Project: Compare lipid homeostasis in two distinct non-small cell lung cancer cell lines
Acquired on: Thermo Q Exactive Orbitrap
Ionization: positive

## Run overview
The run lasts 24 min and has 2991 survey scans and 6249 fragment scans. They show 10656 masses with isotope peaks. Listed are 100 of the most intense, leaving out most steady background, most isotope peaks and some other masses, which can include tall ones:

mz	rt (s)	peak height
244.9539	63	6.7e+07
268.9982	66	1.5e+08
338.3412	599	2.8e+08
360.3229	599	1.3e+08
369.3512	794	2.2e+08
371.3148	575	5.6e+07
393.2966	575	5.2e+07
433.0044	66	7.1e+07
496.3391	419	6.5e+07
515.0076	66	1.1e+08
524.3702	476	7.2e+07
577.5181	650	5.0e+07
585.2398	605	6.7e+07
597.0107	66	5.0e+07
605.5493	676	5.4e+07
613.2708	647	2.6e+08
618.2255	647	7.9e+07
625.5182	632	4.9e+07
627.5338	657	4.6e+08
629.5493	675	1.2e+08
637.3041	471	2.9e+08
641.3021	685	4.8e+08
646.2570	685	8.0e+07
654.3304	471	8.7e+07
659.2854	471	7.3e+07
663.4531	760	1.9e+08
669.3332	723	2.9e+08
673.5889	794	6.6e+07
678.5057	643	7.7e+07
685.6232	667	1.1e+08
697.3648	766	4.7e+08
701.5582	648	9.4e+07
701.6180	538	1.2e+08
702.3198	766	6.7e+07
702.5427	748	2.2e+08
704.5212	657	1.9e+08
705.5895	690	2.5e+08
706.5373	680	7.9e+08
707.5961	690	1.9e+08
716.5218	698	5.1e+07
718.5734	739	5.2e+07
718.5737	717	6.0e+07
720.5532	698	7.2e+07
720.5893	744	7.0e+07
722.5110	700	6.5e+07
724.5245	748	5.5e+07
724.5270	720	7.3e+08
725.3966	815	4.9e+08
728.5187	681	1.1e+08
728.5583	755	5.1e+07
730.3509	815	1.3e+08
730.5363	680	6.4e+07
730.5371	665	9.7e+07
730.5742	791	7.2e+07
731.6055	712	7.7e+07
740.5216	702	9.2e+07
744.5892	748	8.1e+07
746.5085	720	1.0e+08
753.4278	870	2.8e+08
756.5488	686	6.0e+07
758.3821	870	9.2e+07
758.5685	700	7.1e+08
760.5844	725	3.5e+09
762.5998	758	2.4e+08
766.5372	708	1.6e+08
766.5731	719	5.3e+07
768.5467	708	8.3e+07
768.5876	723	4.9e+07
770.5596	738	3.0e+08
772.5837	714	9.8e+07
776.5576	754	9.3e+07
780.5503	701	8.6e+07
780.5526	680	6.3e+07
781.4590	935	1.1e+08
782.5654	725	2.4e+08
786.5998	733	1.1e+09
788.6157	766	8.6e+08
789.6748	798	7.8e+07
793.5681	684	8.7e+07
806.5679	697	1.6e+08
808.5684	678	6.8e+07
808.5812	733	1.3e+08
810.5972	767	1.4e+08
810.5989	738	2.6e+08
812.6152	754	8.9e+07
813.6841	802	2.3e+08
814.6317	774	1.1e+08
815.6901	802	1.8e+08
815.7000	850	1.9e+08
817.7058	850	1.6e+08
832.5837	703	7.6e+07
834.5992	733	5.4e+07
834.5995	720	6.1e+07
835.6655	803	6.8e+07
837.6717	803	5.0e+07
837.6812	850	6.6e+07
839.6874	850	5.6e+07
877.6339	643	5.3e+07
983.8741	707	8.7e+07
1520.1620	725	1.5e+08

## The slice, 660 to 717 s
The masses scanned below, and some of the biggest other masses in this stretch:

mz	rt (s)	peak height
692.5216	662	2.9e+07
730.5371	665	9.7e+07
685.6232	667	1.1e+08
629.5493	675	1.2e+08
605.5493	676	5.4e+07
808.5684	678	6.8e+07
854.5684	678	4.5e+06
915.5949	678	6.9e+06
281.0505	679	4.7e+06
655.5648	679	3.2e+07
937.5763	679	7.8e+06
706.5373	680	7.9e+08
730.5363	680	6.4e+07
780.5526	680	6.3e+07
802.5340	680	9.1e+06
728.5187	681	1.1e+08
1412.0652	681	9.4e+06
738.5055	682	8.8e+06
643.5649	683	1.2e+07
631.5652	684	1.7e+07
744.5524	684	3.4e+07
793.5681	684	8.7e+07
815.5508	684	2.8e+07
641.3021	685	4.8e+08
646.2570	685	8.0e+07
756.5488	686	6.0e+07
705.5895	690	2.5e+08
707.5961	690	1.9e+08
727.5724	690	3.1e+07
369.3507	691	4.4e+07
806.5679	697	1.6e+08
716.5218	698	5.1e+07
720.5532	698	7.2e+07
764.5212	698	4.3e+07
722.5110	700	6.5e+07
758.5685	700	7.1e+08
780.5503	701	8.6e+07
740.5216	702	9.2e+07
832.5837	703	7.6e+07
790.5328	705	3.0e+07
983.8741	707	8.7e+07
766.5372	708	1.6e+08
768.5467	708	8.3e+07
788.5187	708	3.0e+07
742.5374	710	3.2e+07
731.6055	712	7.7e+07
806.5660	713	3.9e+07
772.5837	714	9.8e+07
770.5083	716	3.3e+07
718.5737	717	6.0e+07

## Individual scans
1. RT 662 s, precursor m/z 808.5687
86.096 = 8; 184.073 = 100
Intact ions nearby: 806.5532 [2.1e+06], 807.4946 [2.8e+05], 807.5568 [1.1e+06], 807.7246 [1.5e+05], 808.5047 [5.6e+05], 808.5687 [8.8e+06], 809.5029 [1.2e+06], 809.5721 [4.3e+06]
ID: Likely formula C42H82NO11P ([M+H]+, ion C42H83NO11P+). (p = 0.87). Likely class: Glycerophospholipids.
Peak assignments: 86.096 C5H12N+; 184.073 C5H15NO4P+

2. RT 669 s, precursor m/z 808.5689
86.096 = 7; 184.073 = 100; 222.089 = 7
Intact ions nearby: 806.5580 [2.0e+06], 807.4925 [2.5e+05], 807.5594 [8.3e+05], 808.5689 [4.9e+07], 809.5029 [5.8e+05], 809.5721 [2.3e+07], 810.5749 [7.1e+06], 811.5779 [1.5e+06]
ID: Likely formula C42H82NO11P ([M+H]+, ion C42H83NO11P+). (p = 0.86).
Peak assignments: 86.096 C5H12N+; 184.073 C5H15NO4P+; 222.089 C8H17NO4P+

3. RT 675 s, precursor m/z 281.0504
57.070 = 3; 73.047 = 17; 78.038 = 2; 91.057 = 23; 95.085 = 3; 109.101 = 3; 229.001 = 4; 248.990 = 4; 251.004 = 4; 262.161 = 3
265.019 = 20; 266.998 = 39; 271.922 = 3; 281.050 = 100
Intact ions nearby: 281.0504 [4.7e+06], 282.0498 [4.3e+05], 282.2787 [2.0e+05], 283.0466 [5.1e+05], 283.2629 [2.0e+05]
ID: Likely siloxane background ion. (p = 0.95)

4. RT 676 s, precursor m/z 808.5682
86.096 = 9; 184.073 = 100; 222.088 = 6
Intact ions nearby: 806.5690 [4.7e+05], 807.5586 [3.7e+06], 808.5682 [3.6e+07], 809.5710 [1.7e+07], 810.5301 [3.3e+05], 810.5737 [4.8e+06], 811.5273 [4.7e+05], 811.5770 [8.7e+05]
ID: Likely formula C42H82NO11P ([M+H]+, ion C42H83NO11P+). (p = 0.86). Likely class: Glycerophospholipids.
Peak assignments: 86.096 C5H12N+; 184.073 C5H15NO4P+; 222.088 C8H17NO4P+

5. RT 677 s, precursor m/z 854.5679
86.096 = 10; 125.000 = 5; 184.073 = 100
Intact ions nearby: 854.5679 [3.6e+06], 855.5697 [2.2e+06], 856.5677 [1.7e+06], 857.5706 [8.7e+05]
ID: [M+H]+ of PC 42:10, C50H80NO8P (rule-based lipid annotation).
Peak assignments: 86.096 C5H12N+; 125.000 C2H6O4P+; 184.073 C5H15NO4P+

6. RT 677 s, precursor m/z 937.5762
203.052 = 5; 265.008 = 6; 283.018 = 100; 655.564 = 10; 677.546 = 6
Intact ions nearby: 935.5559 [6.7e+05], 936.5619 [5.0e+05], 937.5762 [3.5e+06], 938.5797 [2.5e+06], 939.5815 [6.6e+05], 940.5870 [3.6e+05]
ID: Likely formula C49H87O13P ([M+Na]+, ion C49H87NaO13P+). (p = 0.92). Likely class: Glycerophospholipids.
Peak assignments: 203.052 C6H12NaO6+; 265.008 C6H11NaO8P+; 283.018 C6H13NaO9P+

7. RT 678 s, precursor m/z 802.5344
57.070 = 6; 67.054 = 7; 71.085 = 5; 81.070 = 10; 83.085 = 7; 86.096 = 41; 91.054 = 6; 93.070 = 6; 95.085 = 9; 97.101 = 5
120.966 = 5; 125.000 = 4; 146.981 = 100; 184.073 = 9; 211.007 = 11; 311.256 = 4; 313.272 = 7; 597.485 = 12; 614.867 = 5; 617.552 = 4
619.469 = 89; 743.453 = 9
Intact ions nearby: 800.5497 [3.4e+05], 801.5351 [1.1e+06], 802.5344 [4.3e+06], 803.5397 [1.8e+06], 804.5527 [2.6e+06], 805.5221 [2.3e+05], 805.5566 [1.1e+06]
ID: Lipid PC 36:5 (C44H78NO8P, [M+Na]+); chains and positions are not fixed. (p = 0.90).
Peak assignments: 57.070 C4H9+; 67.054 C5H7+; 71.085 C5H11+; 81.070 C6H9+; 83.085 C6H11+; 86.096 C5H12N+; 91.054 C7H7+; 93.070 C7H9+; 95.085 C7H11+; 97.101 C7H13+; 146.981 C2H5NaO4P+; 311.256 C17H36NaO3+; 313.272 C19H37O3+

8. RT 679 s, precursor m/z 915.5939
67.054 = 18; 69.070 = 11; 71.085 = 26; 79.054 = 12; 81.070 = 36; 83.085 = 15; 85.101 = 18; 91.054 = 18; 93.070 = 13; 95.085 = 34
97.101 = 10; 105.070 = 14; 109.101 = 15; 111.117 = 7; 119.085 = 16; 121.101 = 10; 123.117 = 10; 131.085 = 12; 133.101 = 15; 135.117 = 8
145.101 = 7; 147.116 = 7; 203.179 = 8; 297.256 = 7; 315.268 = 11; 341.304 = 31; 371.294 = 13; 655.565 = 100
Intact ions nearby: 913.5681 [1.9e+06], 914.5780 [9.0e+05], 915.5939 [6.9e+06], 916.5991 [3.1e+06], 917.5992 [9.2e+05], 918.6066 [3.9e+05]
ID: Appears at about the same time as scan 6, and together they fit one molecule, C49H87O13P, as [M+Na]+ there and [M+H]+ here. Likely the lipid PI 40:4 (C49H87O13P, [M+H]+). This ion alone may not settle the call. (p = 0.88).
Peak assignments: 67.054 C5H7+; 69.070 C5H9+; 71.085 C5H11+; 79.054 C6H7+; 81.070 C6H9+; 83.085 C6H11+; 85.101 C6H13+; 91.054 C7H7+; 93.070 C7H9+; 95.085 C7H11+; 97.101 C7H13+; 105.070 C8H9+; 109.101 C8H13+; 111.117 C8H15+; 119.085 C9H11+; 121.101 C9H13+; 123.117 C9H15+; 131.085 C10H11+; 133.101 C10H13+; 135.117 C10H15+; 145.101 C11H13+; 147.116 C11H15+; 203.179 C15H23+; 297.256 C22H33+; 315.268 C22H35O+; 341.304 C21H41O3+; 371.294 C25H39O2+; 655.565 C43H75O4+

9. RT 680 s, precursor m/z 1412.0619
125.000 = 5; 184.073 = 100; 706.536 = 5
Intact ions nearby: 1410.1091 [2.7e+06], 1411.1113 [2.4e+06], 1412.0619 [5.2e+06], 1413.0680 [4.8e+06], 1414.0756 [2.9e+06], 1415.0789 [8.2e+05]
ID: Best ion formula, uncertain: C76H153N2O16P2+. (p = 0.51).
Peak assignments: 125.000 C2H6O4P+; 184.073 C5H15NO4P+

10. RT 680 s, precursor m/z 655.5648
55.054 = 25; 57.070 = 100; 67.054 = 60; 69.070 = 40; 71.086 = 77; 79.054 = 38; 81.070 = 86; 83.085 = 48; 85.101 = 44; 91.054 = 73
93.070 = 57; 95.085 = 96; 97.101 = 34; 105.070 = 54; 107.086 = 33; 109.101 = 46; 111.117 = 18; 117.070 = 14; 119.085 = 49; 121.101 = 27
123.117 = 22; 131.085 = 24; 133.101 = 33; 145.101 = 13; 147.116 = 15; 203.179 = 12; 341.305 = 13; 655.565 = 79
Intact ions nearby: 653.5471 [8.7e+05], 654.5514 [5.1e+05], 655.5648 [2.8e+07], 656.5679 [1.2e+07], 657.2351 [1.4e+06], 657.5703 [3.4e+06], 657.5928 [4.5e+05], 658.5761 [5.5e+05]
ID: Composition C43H75O4+; not identified further. (p = 0.92). Likely class: Glycerolipids.
Peak assignments: 55.054 C4H7+; 57.070 C4H9+; 67.054 C5H7+; 69.070 C5H9+; 71.086 C5H11+; 79.054 C6H7+; 81.070 C6H9+; 83.085 C6H11+; 85.101 C6H13+; 91.054 C7H7+; 93.070 C7H9+; 95.085 C7H11+; 97.101 C7H13+; 105.070 C8H9+; 107.086 C8H11+; 109.101 C8H13+; 111.117 C8H15+; 117.070 C9H9+; 119.085 C9H11+; 121.101 C9H13+; 123.117 C9H15+; 131.085 C10H11+; 133.101 C10H13+; 145.101 C11H13+; 147.116 C11H15+; 203.179 C15H23+; 341.305 C21H41O3+; 655.565 precursor

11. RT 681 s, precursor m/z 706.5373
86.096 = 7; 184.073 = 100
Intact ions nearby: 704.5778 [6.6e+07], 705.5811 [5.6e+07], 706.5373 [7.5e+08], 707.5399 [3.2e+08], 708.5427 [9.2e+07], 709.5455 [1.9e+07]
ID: Lipid PC 30:0 (C38H76NO8P, [M+H]+); chains and positions are not fixed. (p = 0.93).
Peak assignments: 86.096 C5H12N+; 184.073 C5H15NO4P+

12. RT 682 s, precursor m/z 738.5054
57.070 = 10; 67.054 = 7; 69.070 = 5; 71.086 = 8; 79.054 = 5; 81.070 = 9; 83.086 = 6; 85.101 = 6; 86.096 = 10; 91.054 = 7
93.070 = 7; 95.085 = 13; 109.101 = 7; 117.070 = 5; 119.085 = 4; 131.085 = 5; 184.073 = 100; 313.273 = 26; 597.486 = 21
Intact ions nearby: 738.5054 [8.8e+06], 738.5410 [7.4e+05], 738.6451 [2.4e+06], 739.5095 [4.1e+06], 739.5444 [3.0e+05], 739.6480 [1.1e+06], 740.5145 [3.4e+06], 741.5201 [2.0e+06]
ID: Composition C41H73NO8P+; not identified further. (p = 1.00). Likely class: Glycerophospholipids.
Peak assignments: 57.070 C4H9+; 67.054 C5H7+; 69.070 C5H9+; 71.086 C5H11+; 79.054 C6H7+; 81.070 C6H9+; 83.086 C6H11+; 85.101 C6H13+; 86.096 C5H12N+; 91.054 C7H7+; 93.070 C7H9+; 95.085 C7H11+; 109.101 C8H13+; 117.070 C9H9+; 119.085 C9H11+; 131.085 C10H11+; 184.073 C5H15NO4P+; 313.273 C19H37O3+; 597.486 C39H65O4+

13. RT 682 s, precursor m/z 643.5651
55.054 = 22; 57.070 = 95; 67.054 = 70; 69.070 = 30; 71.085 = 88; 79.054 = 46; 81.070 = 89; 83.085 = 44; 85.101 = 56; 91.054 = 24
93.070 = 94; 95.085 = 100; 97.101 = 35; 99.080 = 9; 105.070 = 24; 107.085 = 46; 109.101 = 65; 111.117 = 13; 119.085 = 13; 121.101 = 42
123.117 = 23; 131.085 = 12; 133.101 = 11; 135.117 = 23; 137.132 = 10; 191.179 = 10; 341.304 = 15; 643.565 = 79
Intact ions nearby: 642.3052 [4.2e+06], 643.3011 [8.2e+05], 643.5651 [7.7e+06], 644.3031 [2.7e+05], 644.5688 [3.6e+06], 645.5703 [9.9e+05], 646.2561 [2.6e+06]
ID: Formula C42H74O4 ([M+H]+), rings plus double bonds: 6. No structure assigned.
Peak assignments: 55.054 C4H7+; 57.070 C4H9+; 67.054 C5H7+; 69.070 C5H9+; 71.085 C5H11+; 79.054 C6H7+; 81.070 C6H9+; 83.085 C6H11+; 85.101 C6H13+; 91.054 C7H7+; 93.070 C7H9+; 95.085 C7H11+; 97.101 C7H13+; 99.080 C6H11O+; 105.070 C8H9+; 107.085 C8H11+; 109.101 C8H13+; 111.117 C8H15+; 119.085 C9H11+; 121.101 C9H13+; 123.117 C9H15+; 131.085 C10H11+; 133.101 C10H13+; 135.117 C10H15+; 137.132 C10H17+; 191.179 C14H23+; 341.304 C21H41O3+; 643.565 precursor

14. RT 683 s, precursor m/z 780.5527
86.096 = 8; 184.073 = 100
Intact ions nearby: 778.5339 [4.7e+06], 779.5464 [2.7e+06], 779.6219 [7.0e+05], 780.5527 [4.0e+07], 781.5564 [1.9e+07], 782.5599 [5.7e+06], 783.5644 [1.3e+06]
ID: Appears at about the same time as scan 7, and the two masses fit one molecule, C44H78NO8P, as [M+Na]+ there and [M+H]+ here. The ion is then C44H79NO8P+.
Peak assignments: 86.096 C5H12N+; 184.073 C5H15NO4P+

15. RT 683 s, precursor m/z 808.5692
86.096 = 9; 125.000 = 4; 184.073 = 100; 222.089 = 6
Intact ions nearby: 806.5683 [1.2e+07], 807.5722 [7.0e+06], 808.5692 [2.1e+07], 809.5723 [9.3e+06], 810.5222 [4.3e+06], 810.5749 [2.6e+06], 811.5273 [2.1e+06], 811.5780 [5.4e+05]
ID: Likely formula C42H82NO11P ([M+H]+, ion C42H83NO11P+). (p = 0.87). Likely class: Glycerophospholipids.
Peak assignments: 86.096 C5H12N+; 125.000 C2H6O4P+; 184.073 C5H15NO4P+; 222.089 C8H17NO4P+

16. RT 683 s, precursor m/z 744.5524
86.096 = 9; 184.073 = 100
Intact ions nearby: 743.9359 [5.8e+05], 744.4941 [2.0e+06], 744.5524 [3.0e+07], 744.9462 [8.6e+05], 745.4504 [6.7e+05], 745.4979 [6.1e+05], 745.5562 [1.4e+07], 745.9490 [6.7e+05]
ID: Composition C41H79NO8P+; not identified further. (p = 1.00).
Peak assignments: 86.096 C5H12N+; 184.073 C5H15NO4P+

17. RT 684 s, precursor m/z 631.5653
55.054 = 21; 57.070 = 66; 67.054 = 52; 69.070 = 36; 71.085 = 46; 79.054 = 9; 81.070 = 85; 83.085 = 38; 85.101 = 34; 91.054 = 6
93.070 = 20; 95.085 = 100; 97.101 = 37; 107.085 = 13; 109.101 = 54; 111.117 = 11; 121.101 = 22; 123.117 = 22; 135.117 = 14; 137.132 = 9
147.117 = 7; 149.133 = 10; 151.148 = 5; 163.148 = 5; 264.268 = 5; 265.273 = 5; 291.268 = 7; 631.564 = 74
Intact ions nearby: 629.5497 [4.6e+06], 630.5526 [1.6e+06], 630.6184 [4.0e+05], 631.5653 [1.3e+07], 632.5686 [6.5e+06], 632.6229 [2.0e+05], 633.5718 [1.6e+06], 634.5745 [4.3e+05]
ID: Likely formula C41H76O5 ([M+H-H2O]+, ion C41H75O4+). (p = 0.89). Likely class: Glycerolipids.
Peak assignments: 55.054 C4H7+; 57.070 C4H9+; 67.054 C5H7+; 69.070 C5H9+; 71.085 C5H11+; 79.054 C6H7+; 81.070 C6H9+; 83.085 C6H11+; 85.101 C6H13+; 91.054 C7H7+; 93.070 C7H9+; 95.085 C7H11+; 97.101 C7H13+; 107.085 C8H11+; 109.101 C8H13+; 111.117 C8H15+; 121.101 C9H13+; 123.117 C9H15+; 135.117 C10H15+; 137.132 C10H17+; 147.117 C11H15+; 149.133 C11H17+; 151.148 C11H19+; 163.148 C12H19+; 291.268 C20H35O+; 631.564 precursor

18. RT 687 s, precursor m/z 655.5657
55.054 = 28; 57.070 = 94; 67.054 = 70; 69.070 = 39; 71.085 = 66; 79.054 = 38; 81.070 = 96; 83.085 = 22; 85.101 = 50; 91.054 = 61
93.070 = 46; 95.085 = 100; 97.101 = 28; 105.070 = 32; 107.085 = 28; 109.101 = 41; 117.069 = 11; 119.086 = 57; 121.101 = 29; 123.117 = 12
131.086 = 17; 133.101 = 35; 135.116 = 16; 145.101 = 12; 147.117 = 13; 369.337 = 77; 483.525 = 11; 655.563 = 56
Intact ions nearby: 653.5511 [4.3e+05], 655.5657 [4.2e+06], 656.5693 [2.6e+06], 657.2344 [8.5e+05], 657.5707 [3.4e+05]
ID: Best ion formula, uncertain: C43H75O4+.
Peak assignments: 55.054 C4H7+; 57.070 C4H9+; 67.054 C5H7+; 69.070 C5H9+; 71.085 C5H11+; 79.054 C6H7+; 81.070 C6H9+; 83.085 C6H11+; 85.101 C6H13+; 91.054 C7H7+; 93.070 C7H9+; 95.085 C7H11+; 97.101 C7H13+; 105.070 C8H9+; 107.085 C8H11+; 109.101 C8H13+; 117.069 C9H9+; 119.086 C9H11+; 121.101 C9H13+; 123.117 C9H15+; 131.086 C10H11+; 133.101 C10H13+; 135.116 C10H15+; 145.101 C11H13+; 147.117 C11H15+; 369.337 C23H45O3+; 655.563 precursor

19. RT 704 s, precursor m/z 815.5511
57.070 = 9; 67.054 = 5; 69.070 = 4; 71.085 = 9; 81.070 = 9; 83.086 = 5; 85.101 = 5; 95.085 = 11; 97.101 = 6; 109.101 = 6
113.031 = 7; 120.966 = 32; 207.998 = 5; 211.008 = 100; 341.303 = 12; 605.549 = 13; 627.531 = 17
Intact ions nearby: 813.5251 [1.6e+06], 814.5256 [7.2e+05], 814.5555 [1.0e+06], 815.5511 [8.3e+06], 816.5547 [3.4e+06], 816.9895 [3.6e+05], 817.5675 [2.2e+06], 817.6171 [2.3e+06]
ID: By mass alone: 109.101 C8H13+, 97.101 C7H13+, 95.085 C7H11+, 85.101 C6H13+, 81.070 C6H9+, 71.085 C5H11+, 67.054 C5H7+, 57.070 C4H9+.

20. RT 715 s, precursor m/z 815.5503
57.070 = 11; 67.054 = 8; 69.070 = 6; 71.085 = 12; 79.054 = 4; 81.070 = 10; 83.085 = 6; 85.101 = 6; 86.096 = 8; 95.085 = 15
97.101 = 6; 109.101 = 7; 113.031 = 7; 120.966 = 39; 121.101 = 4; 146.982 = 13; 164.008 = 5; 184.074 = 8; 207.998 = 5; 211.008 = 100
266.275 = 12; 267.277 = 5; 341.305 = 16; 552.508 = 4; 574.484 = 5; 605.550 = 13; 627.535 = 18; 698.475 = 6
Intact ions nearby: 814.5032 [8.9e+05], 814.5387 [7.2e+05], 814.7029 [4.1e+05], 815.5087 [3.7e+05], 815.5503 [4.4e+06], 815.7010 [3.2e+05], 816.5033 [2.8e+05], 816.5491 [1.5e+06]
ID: By mass alone: 109.101 C8H13+, 97.101 C7H13+, 95.085 C7H11+, 86.096 C5H12N+, 85.101 C6H13+, 83.085 C6H11+, 81.070 C6H9+, 71.085 C5H11+, 69.070 C5H9+, 67.054 C5H7+, 57.070 C4H9+.

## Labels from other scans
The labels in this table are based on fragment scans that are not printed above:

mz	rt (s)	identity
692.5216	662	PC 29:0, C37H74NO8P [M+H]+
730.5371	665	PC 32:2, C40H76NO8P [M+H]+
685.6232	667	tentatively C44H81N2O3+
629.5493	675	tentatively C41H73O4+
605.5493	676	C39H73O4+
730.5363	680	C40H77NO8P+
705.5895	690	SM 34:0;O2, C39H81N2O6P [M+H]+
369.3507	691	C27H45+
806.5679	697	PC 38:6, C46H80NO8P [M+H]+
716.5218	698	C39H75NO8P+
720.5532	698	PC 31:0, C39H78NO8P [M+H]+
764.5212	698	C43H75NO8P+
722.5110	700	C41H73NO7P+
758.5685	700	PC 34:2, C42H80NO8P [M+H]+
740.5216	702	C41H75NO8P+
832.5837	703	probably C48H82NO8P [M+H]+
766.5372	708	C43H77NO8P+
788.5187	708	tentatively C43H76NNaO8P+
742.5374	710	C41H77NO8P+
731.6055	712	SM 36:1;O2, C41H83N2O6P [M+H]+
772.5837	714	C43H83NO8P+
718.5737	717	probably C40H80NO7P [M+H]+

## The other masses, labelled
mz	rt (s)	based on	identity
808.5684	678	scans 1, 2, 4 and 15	probably C42H82NO11P [M+H]+
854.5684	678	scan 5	PC 42:10, C50H80NO8P [M+H]+
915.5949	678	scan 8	likely PI 40:4, C49H87O13P [M+H]+
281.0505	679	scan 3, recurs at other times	probably a siloxane background ion (perhaps background, or a peak's tail)
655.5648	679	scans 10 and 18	C43H75O4+
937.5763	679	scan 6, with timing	probably [M+Na]+ of the molecule that gives 915.5949 (likely PI 40:4)
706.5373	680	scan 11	PC 30:0, C38H76NO8P [M+H]+
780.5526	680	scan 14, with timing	probably [M+H]+ of the molecule that gives 802.5340 (PC 36:5)
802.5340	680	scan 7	PC 36:5, C44H78NO8P [M+Na]+
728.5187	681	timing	probably [M+Na]+ of the molecule that gives 706.5373 (PC 30:0)
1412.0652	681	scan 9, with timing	probably [2M+H]+ of the molecule that gives 706.5373 (PC 30:0)
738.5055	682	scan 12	C41H73NO8P+
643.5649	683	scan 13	probably C42H74O4 [M+H]+
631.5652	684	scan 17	probably C41H76O5 [M+H-H2O]+
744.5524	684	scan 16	C41H79NO8P+
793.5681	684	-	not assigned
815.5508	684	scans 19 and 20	not assigned
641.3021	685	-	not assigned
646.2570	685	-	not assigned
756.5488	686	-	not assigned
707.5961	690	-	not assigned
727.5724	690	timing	probably [M+Na]+ of the molecule that gives 705.5895 (SM 34:0;O2)
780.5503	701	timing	probably [M+Na]+ of the molecule that gives 758.5685 (PC 34:2)
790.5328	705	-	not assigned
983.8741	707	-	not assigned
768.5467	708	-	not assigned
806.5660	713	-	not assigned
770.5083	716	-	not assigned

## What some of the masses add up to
- At 678 s, 2 masses probably come from one molecule, likely PI 40:4 (C49H87O13P): 915.5949 [M+H]+ and 937.5763 [M+Na]+.
- At 680 s, 3 masses probably come from one molecule, PC 30:0 (C38H76NO8P): 706.5373 [M+H]+, 728.5187 [M+Na]+ and 1412.0652 [2M+H]+.
- At 680 s, 2 masses probably come from one molecule, PC 36:5 (C44H78NO8P): 802.5340 [M+Na]+ and 780.5526 [M+H]+.
- At 690 s, 2 masses probably come from one molecule, SM 34:0;O2 (C39H81N2O6P): 705.5895 [M+H]+ and 727.5724 [M+Na]+.
- At 700 s, 2 masses probably come from one molecule, PC 34:2 (C42H80NO8P): 758.5685 [M+H]+ and 780.5503 [M+Na]+.